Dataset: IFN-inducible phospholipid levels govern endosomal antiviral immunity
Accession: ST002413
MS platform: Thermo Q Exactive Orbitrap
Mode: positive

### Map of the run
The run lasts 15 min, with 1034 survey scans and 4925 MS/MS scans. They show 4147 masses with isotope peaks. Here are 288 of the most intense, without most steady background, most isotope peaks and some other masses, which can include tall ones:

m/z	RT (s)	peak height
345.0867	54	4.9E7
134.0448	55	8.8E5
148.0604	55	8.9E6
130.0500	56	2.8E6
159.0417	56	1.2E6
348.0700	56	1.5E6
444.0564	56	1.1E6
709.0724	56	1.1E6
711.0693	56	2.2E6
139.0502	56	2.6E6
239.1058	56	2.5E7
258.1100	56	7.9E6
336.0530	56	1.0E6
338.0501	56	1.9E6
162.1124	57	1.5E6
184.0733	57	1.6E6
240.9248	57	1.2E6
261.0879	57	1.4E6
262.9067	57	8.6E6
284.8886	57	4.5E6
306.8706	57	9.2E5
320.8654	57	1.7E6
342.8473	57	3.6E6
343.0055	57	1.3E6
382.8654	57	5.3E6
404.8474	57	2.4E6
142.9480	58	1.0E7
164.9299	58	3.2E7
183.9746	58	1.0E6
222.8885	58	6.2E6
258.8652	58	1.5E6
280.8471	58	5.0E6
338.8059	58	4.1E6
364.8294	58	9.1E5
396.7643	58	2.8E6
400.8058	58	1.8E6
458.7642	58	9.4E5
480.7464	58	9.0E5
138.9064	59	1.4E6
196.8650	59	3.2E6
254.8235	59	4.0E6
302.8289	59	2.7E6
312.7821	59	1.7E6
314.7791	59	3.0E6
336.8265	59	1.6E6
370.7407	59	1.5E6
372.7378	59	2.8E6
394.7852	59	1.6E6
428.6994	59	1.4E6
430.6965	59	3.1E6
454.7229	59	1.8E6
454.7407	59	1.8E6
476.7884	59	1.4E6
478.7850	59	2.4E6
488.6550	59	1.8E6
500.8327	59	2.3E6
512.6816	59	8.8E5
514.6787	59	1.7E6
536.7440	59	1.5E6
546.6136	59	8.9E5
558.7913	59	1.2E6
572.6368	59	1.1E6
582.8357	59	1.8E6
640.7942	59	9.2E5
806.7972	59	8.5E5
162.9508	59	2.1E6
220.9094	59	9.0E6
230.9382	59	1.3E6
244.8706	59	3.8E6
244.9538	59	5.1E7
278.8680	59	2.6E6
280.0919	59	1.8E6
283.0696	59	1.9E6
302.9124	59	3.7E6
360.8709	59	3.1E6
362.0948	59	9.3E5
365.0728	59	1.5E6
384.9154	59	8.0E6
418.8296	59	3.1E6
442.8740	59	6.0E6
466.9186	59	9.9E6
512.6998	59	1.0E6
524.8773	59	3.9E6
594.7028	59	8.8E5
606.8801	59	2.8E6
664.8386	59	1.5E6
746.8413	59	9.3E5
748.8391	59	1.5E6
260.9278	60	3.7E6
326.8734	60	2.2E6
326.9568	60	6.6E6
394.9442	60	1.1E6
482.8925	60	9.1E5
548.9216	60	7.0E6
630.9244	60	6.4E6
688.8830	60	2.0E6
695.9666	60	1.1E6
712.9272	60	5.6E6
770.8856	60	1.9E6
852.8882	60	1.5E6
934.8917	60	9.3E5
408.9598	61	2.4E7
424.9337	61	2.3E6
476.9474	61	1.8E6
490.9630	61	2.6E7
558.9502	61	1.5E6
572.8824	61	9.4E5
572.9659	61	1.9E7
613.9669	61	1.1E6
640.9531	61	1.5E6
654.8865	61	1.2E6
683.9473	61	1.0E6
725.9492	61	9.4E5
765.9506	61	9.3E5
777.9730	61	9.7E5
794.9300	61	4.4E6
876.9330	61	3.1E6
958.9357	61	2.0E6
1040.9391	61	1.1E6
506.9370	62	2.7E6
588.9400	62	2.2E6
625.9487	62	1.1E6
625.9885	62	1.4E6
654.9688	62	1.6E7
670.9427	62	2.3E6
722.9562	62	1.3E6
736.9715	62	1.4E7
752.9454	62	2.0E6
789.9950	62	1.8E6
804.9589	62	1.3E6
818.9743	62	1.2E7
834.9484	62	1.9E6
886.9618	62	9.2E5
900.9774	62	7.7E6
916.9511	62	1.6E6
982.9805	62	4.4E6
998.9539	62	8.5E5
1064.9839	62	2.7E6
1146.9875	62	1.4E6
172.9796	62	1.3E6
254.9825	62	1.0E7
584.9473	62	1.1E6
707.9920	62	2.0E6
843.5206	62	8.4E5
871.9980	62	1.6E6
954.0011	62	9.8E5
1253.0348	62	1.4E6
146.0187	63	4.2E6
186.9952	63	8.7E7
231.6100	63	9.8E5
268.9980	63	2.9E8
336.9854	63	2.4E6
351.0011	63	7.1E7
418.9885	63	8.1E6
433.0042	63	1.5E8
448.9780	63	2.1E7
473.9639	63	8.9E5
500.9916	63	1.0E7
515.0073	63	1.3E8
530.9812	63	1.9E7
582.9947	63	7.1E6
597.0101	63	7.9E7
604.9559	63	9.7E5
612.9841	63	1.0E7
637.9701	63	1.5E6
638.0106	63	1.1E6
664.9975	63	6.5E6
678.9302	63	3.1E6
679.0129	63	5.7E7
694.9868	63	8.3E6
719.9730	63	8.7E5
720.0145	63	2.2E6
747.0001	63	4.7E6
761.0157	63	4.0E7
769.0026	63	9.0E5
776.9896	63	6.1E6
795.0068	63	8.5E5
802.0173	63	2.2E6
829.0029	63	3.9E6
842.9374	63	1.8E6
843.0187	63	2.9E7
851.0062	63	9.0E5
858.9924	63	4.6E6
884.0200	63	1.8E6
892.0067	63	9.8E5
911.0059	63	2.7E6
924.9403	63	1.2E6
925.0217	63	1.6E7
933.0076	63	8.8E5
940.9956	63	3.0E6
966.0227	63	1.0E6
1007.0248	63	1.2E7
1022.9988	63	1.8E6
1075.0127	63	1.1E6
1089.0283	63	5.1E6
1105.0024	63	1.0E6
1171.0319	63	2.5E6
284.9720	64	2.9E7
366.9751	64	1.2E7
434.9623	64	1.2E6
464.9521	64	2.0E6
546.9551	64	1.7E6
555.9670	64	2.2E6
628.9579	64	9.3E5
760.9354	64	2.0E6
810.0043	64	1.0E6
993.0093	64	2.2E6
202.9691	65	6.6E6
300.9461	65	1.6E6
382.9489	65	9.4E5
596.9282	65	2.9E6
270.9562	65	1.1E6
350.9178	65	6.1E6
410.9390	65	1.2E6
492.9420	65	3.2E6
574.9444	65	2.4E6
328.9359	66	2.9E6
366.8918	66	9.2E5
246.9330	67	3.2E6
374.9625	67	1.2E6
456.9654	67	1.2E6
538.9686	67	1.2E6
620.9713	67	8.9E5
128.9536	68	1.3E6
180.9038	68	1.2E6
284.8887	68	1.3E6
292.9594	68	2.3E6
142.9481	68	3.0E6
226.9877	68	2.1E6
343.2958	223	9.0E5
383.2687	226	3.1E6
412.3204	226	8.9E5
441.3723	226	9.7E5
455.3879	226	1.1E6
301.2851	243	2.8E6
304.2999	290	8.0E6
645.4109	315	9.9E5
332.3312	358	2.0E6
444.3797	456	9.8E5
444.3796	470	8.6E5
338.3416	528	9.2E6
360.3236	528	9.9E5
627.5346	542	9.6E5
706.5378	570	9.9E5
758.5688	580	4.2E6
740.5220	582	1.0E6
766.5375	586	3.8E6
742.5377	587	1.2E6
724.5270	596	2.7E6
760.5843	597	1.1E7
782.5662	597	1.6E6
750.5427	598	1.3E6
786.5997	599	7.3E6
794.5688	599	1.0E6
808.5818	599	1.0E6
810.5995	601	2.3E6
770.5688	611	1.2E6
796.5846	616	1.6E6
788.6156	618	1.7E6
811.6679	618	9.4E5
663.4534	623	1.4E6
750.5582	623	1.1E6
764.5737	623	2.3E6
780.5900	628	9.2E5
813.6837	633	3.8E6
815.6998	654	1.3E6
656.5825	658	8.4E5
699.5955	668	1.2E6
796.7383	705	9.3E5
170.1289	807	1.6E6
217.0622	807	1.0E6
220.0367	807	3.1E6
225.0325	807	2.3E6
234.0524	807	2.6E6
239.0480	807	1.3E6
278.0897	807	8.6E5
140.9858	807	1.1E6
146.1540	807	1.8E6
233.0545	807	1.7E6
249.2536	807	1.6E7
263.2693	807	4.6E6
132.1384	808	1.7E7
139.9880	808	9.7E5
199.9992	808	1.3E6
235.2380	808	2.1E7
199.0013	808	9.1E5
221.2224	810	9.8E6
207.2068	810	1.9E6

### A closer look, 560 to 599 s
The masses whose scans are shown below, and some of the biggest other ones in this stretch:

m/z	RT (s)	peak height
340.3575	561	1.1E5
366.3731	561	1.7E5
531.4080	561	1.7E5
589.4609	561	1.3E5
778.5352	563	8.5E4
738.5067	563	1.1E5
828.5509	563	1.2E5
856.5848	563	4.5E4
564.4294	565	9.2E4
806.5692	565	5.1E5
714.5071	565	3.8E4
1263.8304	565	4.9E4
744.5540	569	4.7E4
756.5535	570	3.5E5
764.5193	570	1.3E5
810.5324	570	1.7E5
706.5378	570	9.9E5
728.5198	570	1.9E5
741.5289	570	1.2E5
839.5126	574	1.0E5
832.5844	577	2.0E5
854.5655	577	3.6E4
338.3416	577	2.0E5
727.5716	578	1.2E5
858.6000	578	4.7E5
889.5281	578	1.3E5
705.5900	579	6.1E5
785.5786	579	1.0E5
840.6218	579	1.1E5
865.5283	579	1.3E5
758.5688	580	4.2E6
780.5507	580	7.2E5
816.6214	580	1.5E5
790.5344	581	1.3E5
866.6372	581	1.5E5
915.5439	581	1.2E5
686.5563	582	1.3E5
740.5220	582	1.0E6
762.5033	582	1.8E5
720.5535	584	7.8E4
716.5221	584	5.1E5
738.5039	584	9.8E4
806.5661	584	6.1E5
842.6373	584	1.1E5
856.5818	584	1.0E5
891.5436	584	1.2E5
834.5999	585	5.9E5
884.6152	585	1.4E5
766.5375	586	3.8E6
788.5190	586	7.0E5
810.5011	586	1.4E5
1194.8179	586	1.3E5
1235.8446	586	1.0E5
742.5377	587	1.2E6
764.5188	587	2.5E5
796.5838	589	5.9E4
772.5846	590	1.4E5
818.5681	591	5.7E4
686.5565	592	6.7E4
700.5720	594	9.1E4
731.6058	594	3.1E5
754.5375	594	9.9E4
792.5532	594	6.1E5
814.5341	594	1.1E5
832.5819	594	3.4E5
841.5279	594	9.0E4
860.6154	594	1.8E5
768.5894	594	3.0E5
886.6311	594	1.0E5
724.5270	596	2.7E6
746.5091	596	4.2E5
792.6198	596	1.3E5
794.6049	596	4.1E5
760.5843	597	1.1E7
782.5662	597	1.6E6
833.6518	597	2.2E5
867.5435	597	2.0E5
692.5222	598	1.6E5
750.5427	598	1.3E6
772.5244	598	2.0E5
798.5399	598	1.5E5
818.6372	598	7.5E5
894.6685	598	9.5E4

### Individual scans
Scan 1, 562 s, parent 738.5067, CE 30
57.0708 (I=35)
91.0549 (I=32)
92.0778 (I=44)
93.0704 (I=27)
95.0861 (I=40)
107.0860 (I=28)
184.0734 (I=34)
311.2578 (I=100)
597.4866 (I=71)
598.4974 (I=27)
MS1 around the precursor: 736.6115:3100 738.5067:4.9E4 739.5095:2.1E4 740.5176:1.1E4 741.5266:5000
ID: Ion formula C41H73NO8P+; adduct and structure open.

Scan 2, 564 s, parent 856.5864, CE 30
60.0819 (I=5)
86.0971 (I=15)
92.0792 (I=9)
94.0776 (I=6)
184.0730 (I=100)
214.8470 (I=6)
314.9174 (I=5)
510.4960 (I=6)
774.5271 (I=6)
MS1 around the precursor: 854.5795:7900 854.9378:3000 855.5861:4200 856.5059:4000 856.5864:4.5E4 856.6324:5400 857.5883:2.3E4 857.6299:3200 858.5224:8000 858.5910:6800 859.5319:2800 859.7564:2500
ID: [M+H]+ of PC 42:9, C50H82NO8P (rule-based lipid annotation).
Assigned peaks:
  774.5271 C48H73NO5P+
  86.0971 C5H12N+
  60.0819 C3H10N+

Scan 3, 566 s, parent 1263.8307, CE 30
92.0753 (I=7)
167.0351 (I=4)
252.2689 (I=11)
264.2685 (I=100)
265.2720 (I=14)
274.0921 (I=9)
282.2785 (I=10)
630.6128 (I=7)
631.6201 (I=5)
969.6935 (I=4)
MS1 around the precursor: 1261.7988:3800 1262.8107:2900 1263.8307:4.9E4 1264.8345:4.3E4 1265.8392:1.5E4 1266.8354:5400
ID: Likely formula C65H118N2O21 ([M+H]+, ion C65H119N2O21+).

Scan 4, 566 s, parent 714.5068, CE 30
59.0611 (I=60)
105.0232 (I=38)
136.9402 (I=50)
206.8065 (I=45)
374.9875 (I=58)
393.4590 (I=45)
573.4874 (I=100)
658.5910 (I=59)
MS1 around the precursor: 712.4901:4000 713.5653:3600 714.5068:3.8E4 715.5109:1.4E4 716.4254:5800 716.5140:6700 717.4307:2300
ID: Fragments are those of a phosphatidylethanolamine. Mass fits PE 34:3, C39H72NO8P, as [M+H]+.

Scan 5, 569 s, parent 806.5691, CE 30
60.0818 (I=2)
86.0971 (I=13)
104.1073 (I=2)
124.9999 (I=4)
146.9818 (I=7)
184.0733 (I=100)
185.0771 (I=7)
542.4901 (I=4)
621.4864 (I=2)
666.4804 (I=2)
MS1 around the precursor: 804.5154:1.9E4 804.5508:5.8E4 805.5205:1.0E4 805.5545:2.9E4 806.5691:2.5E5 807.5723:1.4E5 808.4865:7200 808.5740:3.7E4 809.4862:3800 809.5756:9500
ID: [M+H]+ of PC 38:6, C46H80NO8P. Estimated probability 0.95.
Assigned peaks:
  184.0733 C5H15NO4P+
  86.0971 C5H12N+

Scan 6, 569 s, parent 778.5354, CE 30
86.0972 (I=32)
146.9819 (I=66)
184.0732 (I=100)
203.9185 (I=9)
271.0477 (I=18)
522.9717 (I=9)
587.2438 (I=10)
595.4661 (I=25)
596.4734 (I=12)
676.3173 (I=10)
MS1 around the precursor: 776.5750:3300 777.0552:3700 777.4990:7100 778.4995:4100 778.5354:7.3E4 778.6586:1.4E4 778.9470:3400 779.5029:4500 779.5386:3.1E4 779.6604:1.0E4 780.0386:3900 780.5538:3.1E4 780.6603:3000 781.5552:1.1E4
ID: Ion formula C42H78NNaO8P+; adduct and structure open. Estimated probability 0.95. Class: Glycerophospholipids. A better scan would help confirm this.
Assigned peaks:
  146.9819 C2H5NaO4P+
  86.0972 C5H12N+

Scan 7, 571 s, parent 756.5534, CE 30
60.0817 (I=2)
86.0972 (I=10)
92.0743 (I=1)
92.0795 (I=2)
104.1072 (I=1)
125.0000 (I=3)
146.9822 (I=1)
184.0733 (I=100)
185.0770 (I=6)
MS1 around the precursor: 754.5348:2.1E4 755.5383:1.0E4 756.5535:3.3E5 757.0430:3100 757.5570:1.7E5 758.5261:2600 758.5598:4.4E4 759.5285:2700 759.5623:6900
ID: phosphatidylcholine; PC 34:3; C42H78NO8P; [M+H]+.
Assigned peaks:
  184.0733 C5H15NO4P+
  86.0972 C5H12N+

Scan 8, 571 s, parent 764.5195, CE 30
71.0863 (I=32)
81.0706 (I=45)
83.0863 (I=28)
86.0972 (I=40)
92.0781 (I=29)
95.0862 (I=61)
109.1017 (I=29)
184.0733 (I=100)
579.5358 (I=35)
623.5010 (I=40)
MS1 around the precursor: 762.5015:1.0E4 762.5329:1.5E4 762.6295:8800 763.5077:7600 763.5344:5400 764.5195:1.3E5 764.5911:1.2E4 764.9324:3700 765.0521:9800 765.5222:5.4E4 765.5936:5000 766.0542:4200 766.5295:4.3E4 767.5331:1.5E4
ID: Ion formula probably C41H76NNaO8P+. Estimated probability 0.75.
Assigned peaks:
  109.1017 C8H13+
  95.0862 C7H11+
  86.0972 C5H12N+
  83.0863 C6H11+
  81.0706 C6H9+
  71.0863 C5H11+

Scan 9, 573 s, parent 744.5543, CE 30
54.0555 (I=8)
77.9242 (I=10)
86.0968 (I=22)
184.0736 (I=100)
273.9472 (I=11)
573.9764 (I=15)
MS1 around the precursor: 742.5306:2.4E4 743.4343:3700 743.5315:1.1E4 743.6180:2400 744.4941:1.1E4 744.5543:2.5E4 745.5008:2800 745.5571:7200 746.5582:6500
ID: Ion formula probably C41H79NO8P+. Estimated probability 0.87. Class: Glycerophospholipids.
Assigned peaks:
  184.0736 C5H15NO4P+
  86.0968 C5H12N+

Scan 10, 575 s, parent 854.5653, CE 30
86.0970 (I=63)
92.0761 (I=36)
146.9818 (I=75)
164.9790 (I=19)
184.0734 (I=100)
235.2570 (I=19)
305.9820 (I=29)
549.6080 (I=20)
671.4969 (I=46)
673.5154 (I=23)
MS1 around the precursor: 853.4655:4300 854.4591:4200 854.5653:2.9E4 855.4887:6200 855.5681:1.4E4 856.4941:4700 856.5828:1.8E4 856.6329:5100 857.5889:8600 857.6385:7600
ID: Ion formula probably C48H82NNaO8P+. Estimated probability 0.89. Class: Glycerophospholipids. Another ion of the same compound would help confirm this.
Assigned peaks:
  146.9818 C2H5NaO4P+
  86.0970 C5H12N+

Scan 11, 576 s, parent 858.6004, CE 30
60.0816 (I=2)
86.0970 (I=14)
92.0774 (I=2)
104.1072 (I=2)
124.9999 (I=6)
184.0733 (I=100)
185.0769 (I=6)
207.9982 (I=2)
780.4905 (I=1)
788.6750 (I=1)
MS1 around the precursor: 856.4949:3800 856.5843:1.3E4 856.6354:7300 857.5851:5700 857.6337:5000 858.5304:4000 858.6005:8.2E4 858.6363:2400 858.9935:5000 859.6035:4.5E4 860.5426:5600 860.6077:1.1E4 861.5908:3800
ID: [M+H]+ of PC 42:8, C50H84NO8P (rule-based lipid annotation).
Assigned peaks:
  184.0733 C5H15NO4P+
  124.9999 C2H6O4P+
  86.0970 C5H12N+

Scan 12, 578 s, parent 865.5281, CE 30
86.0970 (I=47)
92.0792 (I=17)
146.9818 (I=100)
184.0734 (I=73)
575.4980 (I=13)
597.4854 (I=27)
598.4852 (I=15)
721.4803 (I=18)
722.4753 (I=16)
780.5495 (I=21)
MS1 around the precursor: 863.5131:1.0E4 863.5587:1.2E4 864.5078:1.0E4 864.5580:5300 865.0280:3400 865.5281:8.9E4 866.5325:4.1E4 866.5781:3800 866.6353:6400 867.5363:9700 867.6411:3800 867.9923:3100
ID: Fragments with one fitting formula: 86.0970 C5H12N+. Formula: undetermined. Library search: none.

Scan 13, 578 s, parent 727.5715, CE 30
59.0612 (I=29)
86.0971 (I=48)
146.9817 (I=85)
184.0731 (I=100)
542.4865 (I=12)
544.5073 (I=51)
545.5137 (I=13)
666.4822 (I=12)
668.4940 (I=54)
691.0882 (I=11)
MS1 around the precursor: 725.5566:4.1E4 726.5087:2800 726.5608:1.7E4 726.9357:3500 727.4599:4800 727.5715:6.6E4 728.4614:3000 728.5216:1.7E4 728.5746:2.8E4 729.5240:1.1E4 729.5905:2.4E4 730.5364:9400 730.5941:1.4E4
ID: Ion formula C39H81N2NaO6P+; adduct and structure open. Estimated probability 0.98. Class: Sphingolipids. Another ion of the same compound would help confirm this.
Assigned peaks:
  544.5073 C34H67NNaO2+
  146.9817 C2H5NaO4P+
  86.0971 C5H12N+
  59.0612 C2H7N2+

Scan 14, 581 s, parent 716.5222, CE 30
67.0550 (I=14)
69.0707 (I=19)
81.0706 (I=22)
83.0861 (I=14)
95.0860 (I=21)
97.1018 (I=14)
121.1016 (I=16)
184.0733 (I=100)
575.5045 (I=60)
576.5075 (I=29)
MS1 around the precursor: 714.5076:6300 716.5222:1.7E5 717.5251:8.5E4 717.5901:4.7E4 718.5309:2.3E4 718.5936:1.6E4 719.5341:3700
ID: Ion formula C39H75NO8P+; adduct and structure open. Estimated probability 1.00. Class: Glycerophospholipids.
Assigned peaks:
  575.5045 C37H67O4+
  184.0733 C5H15NO4P+
  121.1016 C9H13+
  97.1018 C7H13+
  95.0860 C7H11+
  83.0861 C6H11+
  81.0706 C6H9+
  69.0707 C5H9+
  67.0550 C5H7+

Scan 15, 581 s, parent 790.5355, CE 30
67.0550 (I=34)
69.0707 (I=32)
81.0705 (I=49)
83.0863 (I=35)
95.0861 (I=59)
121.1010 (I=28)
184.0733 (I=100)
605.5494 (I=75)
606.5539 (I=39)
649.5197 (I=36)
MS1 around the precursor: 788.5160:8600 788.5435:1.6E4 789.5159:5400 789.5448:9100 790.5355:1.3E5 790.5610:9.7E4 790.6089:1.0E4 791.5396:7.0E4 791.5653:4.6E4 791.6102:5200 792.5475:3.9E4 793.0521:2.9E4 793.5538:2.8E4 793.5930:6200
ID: Ion formula C45H77NO8P+; adduct and structure open. Estimated probability 1.00. Class: Glycerophospholipids.
Assigned peaks:
  184.0733 C5H15NO4P+
  121.1010 C9H13+
  95.0861 C7H11+
  83.0863 C6H11+
  81.0705 C6H9+
  69.0707 C5H9+
  67.0550 C5H7+

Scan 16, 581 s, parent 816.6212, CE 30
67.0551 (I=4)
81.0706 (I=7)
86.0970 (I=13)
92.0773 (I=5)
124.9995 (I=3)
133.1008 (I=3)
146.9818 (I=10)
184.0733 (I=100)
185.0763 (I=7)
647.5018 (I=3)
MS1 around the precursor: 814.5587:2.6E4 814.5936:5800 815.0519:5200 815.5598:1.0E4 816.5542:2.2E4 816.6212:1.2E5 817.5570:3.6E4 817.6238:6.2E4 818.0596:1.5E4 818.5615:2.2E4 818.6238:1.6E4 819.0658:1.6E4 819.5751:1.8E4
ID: Fragments with one fitting formula: 86.0970 C5H12N+, 81.0706 C6H9+. Formula: undetermined. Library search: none.

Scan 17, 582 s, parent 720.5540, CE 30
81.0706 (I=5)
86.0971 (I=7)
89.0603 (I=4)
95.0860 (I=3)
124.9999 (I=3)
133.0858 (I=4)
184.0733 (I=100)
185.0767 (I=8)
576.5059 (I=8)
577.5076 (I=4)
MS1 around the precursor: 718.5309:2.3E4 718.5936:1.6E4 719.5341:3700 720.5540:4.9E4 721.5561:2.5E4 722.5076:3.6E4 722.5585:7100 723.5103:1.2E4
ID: Fragments are those of a phosphatidylcholine. Mass fits PC 31:0, C39H78NO8P, as [M+H]+.
Assigned peaks:
  184.0733 C5H15NO4P+
  86.0971 C5H12N+
  81.0706 C6H9+

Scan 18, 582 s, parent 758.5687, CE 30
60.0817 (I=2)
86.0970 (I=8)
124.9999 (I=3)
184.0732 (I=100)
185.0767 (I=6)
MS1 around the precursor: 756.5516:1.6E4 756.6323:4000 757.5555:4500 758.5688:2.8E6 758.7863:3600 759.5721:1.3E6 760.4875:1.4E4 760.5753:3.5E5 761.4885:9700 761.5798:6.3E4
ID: [M+H]+ of PC 34:2, C42H80NO8P (rule-based lipid annotation).
Assigned peaks:
  184.0732 C5H15NO4P+
  86.0970 C5H12N+

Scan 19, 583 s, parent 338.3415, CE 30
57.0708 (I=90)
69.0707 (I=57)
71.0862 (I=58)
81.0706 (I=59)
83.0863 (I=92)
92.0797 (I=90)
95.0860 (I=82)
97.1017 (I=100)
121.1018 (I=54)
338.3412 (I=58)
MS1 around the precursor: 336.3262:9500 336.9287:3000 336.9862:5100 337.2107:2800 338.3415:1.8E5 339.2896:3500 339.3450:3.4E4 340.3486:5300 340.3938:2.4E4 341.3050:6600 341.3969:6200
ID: Ion formula C22H44NO+; adduct and structure open. Estimated probability 1.00.
Assigned peaks:
  338.3412 C22H44NO+ (precursor)
  121.1018 C9H13+
  97.1017 C7H13+
  95.0860 C7H11+
  83.0863 C6H11+
  81.0706 C6H9+
  71.0862 C5H11+
  69.0707 C5H9+
  57.0708 C4H9+

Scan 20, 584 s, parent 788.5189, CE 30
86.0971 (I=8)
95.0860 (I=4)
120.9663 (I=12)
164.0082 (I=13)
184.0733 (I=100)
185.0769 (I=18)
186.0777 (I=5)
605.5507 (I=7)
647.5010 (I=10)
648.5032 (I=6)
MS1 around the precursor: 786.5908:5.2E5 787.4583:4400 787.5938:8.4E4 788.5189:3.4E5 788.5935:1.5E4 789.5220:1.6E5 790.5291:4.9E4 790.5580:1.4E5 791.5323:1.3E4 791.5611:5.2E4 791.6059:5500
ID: Ion formula C43H76NNaO8P+; adduct and structure open. Estimated probability 0.98. Class: Glycerophospholipids. Another ion of the same compound would help confirm this.
Assigned peaks:
  164.0082 C2H8NNaO4P+
  86.0971 C5H12N+

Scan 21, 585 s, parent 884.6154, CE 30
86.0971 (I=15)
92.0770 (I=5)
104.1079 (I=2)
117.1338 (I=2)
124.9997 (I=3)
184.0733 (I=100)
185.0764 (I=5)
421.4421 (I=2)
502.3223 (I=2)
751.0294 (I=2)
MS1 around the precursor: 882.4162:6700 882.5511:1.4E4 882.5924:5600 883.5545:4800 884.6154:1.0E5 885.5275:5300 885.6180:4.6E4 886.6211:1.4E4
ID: [M+H]+ of PC 44:9, C52H86NO8P (rule-based lipid annotation). Only the total of carbons and double bonds is known.
Assigned peaks:
  184.0733 C5H15NO4P+
  86.0971 C5H12N+

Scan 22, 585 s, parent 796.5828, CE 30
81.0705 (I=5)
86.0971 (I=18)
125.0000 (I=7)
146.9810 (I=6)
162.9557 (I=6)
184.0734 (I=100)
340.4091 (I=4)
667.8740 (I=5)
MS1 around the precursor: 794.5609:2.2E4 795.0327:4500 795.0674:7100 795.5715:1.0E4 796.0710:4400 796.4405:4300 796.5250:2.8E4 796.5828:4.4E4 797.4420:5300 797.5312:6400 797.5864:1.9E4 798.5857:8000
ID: Ion formula probably C45H83NO8P+.
Assigned peaks:
  184.0734 C5H15NO4P+
  125.0000 C2H6O4P+
  86.0971 C5H12N+
  81.0705 C6H9+

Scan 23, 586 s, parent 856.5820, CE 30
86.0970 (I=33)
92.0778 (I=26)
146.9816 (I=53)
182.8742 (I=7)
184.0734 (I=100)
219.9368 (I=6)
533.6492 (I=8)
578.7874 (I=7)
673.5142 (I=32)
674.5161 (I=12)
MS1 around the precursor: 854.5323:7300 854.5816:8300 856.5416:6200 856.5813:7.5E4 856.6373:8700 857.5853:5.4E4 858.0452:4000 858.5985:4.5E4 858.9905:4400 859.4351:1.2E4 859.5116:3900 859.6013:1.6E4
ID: Ion formula probably C48H84NNaO8P+. Estimated probability 0.52. Class: Glycerophospholipids.
Assigned peaks:
  146.9816 C2H5NaO4P+
  86.0970 C5H12N+

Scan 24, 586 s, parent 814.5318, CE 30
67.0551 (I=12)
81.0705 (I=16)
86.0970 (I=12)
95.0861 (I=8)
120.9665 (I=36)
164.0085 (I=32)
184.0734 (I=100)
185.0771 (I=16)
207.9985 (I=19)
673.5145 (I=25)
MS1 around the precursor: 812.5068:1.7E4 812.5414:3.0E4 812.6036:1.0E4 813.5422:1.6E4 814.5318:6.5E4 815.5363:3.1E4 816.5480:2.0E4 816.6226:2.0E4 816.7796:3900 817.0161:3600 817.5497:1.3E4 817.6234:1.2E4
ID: Ion formula C45H78NNaO8P+; adduct and structure open. Estimated probability 0.93. Class: Glycerophospholipids.
Assigned peaks:
  207.9985 C3H8NNaO6P+
  164.0085 C2H8NNaO4P+
  95.0861 C7H11+
  86.0970 C5H12N+
  81.0705 C6H9+
  67.0551 C5H7+

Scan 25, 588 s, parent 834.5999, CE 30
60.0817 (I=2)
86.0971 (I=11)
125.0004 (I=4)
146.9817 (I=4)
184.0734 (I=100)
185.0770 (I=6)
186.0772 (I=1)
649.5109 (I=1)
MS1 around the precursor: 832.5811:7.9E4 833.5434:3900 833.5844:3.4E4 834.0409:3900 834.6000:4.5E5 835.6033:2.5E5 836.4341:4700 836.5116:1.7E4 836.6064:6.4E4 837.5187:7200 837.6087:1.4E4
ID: [M+H]+ of PC 40:6, C48H84NO8P. Estimated probability 0.98.
Assigned peaks:
  184.0734 C5H15NO4P+
  86.0971 C5H12N+

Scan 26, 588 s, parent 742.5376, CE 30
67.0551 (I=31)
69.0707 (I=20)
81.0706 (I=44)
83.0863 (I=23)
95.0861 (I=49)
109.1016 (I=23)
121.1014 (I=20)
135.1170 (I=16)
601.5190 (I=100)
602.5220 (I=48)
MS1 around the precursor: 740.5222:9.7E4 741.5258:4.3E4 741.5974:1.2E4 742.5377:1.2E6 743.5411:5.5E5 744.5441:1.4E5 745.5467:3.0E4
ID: Lipid: PE 36:3 (C41H76NO8P, [M+H]+).
Assigned peaks:
  135.1170 C10H15+
  121.1014 C9H13+
  109.1016 C8H13+
  95.0861 C7H11+
  83.0863 C6H11+
  81.0706 C6H9+
  69.0707 C5H9+
  67.0551 C5H7+

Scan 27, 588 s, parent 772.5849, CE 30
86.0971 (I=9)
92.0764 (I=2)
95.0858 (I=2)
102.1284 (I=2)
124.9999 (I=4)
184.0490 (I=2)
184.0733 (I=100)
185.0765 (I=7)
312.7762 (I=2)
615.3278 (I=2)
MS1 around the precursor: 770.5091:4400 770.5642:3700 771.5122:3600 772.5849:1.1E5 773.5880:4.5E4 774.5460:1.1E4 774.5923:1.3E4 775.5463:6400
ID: Ion formula C43H83NO8P+; adduct and structure open. Estimated probability 1.00. Class: Glycerophospholipids.
Assigned peaks:
  184.0733 C5H15NO4P+
  86.0971 C5H12N+

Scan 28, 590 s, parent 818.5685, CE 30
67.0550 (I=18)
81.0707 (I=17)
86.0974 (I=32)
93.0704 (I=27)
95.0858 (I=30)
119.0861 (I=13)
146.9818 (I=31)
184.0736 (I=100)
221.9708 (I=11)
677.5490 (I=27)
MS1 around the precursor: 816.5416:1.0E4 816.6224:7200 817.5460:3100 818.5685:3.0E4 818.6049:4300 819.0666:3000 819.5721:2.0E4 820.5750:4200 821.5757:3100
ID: Ion formula C47H81NO8P+; adduct and structure open. Estimated probability 0.93. Class: Glycerophospholipids.
Assigned peaks:
  184.0736 C5H15NO4P+
  119.0861 C9H11+
  95.0858 C7H11+
  93.0704 C7H9+
  86.0974 C5H12N+
  81.0707 C6H9+
  67.0550 C5H7+

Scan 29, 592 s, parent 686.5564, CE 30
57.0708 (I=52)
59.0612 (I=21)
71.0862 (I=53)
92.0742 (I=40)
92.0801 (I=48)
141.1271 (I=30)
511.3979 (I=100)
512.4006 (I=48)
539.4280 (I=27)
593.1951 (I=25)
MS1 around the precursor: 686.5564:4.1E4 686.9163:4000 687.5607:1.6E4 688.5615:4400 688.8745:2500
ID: Likely formula C39H72O8 ([M+NH4]+, ion C39H76NO8+).

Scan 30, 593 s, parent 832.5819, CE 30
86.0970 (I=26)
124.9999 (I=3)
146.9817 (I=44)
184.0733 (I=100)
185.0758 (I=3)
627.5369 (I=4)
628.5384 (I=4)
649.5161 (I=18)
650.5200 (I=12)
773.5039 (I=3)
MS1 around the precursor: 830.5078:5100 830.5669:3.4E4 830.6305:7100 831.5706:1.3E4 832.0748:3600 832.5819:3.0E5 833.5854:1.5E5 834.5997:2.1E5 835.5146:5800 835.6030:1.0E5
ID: Likely formula C48H82NO8P ([M+H]+, ion C48H83NO8P+). Estimated probability 0.93. Class: Glycerophospholipids.
Assigned peaks:
  184.0733 C5H15NO4P+
  86.0970 C5H12N+

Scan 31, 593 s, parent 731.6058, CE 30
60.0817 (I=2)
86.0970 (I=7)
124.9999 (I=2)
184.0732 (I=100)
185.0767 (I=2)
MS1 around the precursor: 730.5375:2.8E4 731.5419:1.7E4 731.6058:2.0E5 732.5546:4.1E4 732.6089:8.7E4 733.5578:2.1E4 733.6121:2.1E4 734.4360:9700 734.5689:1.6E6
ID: Fragments are those of a sphingomyelin. Mass fits SM 36:1;O2, C41H83N2O6P, as [M+H]+.
Assigned peaks:
  184.0732 C5H15NO4P+
  86.0970 C5H12N+

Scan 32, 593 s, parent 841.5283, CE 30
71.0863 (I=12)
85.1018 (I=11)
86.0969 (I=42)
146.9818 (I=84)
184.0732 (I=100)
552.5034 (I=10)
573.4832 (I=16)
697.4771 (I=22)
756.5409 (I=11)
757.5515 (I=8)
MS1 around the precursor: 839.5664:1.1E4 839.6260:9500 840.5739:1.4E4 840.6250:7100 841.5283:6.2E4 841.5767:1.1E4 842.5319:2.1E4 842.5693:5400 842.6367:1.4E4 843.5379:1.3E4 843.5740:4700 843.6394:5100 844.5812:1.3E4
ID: Fragments with one fitting formula: 86.0969 C5H12N+, 85.1018 C6H13+. Formula: undetermined. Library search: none.

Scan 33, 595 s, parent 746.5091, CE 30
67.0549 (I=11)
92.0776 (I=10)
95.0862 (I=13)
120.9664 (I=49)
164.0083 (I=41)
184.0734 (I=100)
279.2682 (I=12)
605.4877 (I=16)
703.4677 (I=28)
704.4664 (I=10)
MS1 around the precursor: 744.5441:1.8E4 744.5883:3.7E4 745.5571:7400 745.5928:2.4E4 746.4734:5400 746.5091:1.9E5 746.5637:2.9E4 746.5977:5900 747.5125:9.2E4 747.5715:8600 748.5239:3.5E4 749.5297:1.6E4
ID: Ion formula probably C41H74NNaO7P+. Estimated probability 0.72. Class: Glycerophospholipids.
Assigned peaks:
  704.4664 C38H68NNaO7P+ loss of C3H6
  164.0083 C2H8NNaO4P+
  95.0862 C7H11+
  67.0549 C5H7+

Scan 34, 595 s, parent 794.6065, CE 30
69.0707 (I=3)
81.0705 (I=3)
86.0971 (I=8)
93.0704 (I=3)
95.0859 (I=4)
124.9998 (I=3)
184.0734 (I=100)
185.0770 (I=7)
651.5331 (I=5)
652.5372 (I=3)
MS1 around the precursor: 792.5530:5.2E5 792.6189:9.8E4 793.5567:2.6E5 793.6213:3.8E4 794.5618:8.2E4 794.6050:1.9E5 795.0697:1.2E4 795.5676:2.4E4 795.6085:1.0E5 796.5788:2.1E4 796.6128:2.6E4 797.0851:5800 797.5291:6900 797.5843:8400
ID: Lipid: PC O-38:5 (C46H84NO7P, [M+H]+). Only the total of carbons and double bonds is known.
Assigned peaks:
  651.5331 C36H76O7P+
  184.0734 C5H15NO4P+
  86.0971 C5H12N+

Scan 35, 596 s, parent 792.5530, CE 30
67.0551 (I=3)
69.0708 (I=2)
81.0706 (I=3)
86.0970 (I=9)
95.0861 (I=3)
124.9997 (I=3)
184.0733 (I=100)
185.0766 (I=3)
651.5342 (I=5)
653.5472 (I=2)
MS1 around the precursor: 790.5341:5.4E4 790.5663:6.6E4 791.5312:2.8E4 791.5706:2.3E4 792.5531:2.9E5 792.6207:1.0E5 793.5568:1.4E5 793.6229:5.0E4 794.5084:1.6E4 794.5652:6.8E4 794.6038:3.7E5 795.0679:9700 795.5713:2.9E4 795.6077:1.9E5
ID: Ion formula probably C45H79NO8P+. Estimated probability 0.85. Class: Glycerophospholipids.
Assigned peaks:
  184.0733 C5H15NO4P+
  86.0970 C5H12N+

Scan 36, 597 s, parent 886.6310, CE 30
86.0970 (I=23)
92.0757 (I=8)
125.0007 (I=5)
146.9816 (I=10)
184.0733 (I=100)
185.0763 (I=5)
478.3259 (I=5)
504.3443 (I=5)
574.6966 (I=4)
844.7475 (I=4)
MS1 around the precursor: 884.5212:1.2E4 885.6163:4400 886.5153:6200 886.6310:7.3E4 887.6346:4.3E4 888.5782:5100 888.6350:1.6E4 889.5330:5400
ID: Likely formula C52H88NO8P ([M+H]+, ion C52H89NO8P+). Estimated probability 0.84. Class: Glycerophospholipids.
Assigned peaks:
  184.0733 C5H15NO4P+
  125.0007 C2H6O4P+
  86.0970 C5H12N+

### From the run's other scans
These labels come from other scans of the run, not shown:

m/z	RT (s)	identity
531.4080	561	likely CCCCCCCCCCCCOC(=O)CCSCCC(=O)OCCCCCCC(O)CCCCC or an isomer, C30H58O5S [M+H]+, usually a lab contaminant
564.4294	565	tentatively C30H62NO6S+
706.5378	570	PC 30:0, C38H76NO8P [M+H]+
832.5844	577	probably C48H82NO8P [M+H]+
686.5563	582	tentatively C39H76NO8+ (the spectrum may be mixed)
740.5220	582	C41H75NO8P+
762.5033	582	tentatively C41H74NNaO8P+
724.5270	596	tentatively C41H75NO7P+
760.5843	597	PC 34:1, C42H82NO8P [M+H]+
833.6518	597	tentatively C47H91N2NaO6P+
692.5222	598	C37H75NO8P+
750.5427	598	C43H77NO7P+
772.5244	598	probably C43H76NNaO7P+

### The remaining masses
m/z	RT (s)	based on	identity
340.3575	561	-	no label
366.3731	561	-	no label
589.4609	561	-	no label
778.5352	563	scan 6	probably C42H78NNaO8P+
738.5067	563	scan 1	probably C41H73NO8P+
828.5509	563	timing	probably [M+Na]+ of the molecule that gives 806.5692 (PC 38:6)
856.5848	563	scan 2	PC 42:9, C50H82NO8P [M+H]+
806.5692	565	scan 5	PC 38:6, C46H80NO8P [M+H]+
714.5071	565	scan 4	PE 34:3, C39H72NO8P [M+H]+
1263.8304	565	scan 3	probably C65H118N2O21 [M+H]+
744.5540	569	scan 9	tentatively C41H79NO8P+
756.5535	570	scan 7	PC 34:3, C42H78NO8P [M+H]+
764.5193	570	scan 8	tentatively C41H76NNaO8P+
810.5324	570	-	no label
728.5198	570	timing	probably [M+Na]+ of the molecule that gives 706.5378 (PC 30:0)
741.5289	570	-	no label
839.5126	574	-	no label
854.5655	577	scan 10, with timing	probably [M+Na]+ of the molecule that gives 832.5844 (C48H82NO8P)
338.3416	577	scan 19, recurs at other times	C22H44NO+ (perhaps background, or a peak's tail)
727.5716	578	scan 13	probably C39H81N2NaO6P+
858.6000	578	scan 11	PC 42:8, C50H84NO8P [M+H]+
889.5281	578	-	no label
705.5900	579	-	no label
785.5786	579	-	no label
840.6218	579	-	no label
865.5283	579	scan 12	no label
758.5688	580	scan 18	PC 34:2, C42H80NO8P [M+H]+
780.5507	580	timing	probably [M+Na]+ of the molecule that gives 758.5688 (PC 34:2)
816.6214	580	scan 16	no label
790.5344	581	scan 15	C45H77NO8P+
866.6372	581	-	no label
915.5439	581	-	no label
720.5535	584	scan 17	PC 31:0, C39H78NO8P [M+H]+
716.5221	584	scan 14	C39H75NO8P+
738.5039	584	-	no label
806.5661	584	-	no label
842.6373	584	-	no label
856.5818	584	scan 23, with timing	probably [M+Na]+ of the molecule that gives 834.5999 (PC 40:6)
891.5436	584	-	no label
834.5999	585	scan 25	PC 40:6, C48H84NO8P [M+H]+
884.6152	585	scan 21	PC 44:9, C52H86NO8P [M+H]+
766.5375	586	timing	probably [M+H]+ of the molecule that gives 788.5190 (C43H76NO8P)
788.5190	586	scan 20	probably C43H76NNaO8P+, which with 766.5375 and 810.5011 fits [M+Na]+ of C43H76NO8P
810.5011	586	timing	probably [M+2Na-H]+ of the molecule that gives 788.5190 (C43H76NO8P)
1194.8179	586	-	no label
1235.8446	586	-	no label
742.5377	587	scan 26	PE 36:3, C41H76NO8P [M+H]+
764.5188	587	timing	probably [M+Na]+ of the molecule that gives 742.5377 (PE 36:3)
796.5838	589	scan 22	tentatively C45H83NO8P+
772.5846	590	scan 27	C43H83NO8P+
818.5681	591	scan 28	C47H81NO8P+
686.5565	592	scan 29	probably C39H72O8 [M+NH4]+
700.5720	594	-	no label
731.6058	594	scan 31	SM 36:1;O2, C41H83N2O6P [M+H]+
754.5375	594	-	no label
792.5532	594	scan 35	tentatively C45H79NO8P+
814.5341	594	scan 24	C45H78NNaO8P+
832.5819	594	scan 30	probably C48H82NO8P [M+H]+
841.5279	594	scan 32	no label
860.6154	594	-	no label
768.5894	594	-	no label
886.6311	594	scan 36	probably C52H88NO8P [M+H]+
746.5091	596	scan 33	tentatively C41H74NNaO7P+
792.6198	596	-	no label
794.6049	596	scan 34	PC O-38:5, C46H84NO7P [M+H]+
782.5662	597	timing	probably [M+Na]+ of the molecule that gives 760.5843 (PC 34:1)
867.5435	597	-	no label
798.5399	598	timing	probably [M+K]+ of the molecule that gives 760.5843 (PC 34:1)
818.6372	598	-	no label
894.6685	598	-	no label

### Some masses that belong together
- At 565 s, 2 masses probably come from one molecule, PC 38:6 (C46H80NO8P): 806.5692 [M+H]+ and 828.5509 [M+Na]+.
- At 570 s, 2 masses probably come from one molecule, PC 30:0 (C38H76NO8P): 706.5378 [M+H]+ and 728.5198 [M+Na]+.
- At 577 s, 2 masses probably come from one molecule, C48H82NO8P: 832.5844 [M+H]+ and 854.5655 [M+Na]+.
- At 580 s, 2 masses probably come from one molecule, PC 34:2 (C42H80NO8P): 758.5688 [M+H]+ and 780.5507 [M+Na]+.
- At 585 s, 2 masses probably come from one molecule, PC 40:6 (C48H84NO8P): 834.5999 [M+H]+ and 856.5818 [M+Na]+.
- At 586 s, 3 masses probably come from one molecule, C43H76NO8P: 788.5190 [M+Na]+, 766.5375 [M+H]+ and 810.5011 [M+2Na-H]+.
- At 587 s, 2 masses probably come from one molecule, PE 36:3 (C41H76NO8P): 742.5377 [M+H]+ and 764.5188 [M+Na]+.
- At 597 s, 3 masses probably come from one molecule, PC 34:1 (C42H82NO8P): 760.5843 [M+H]+, 782.5662 [M+Na]+ and 798.5399 [M+K]+.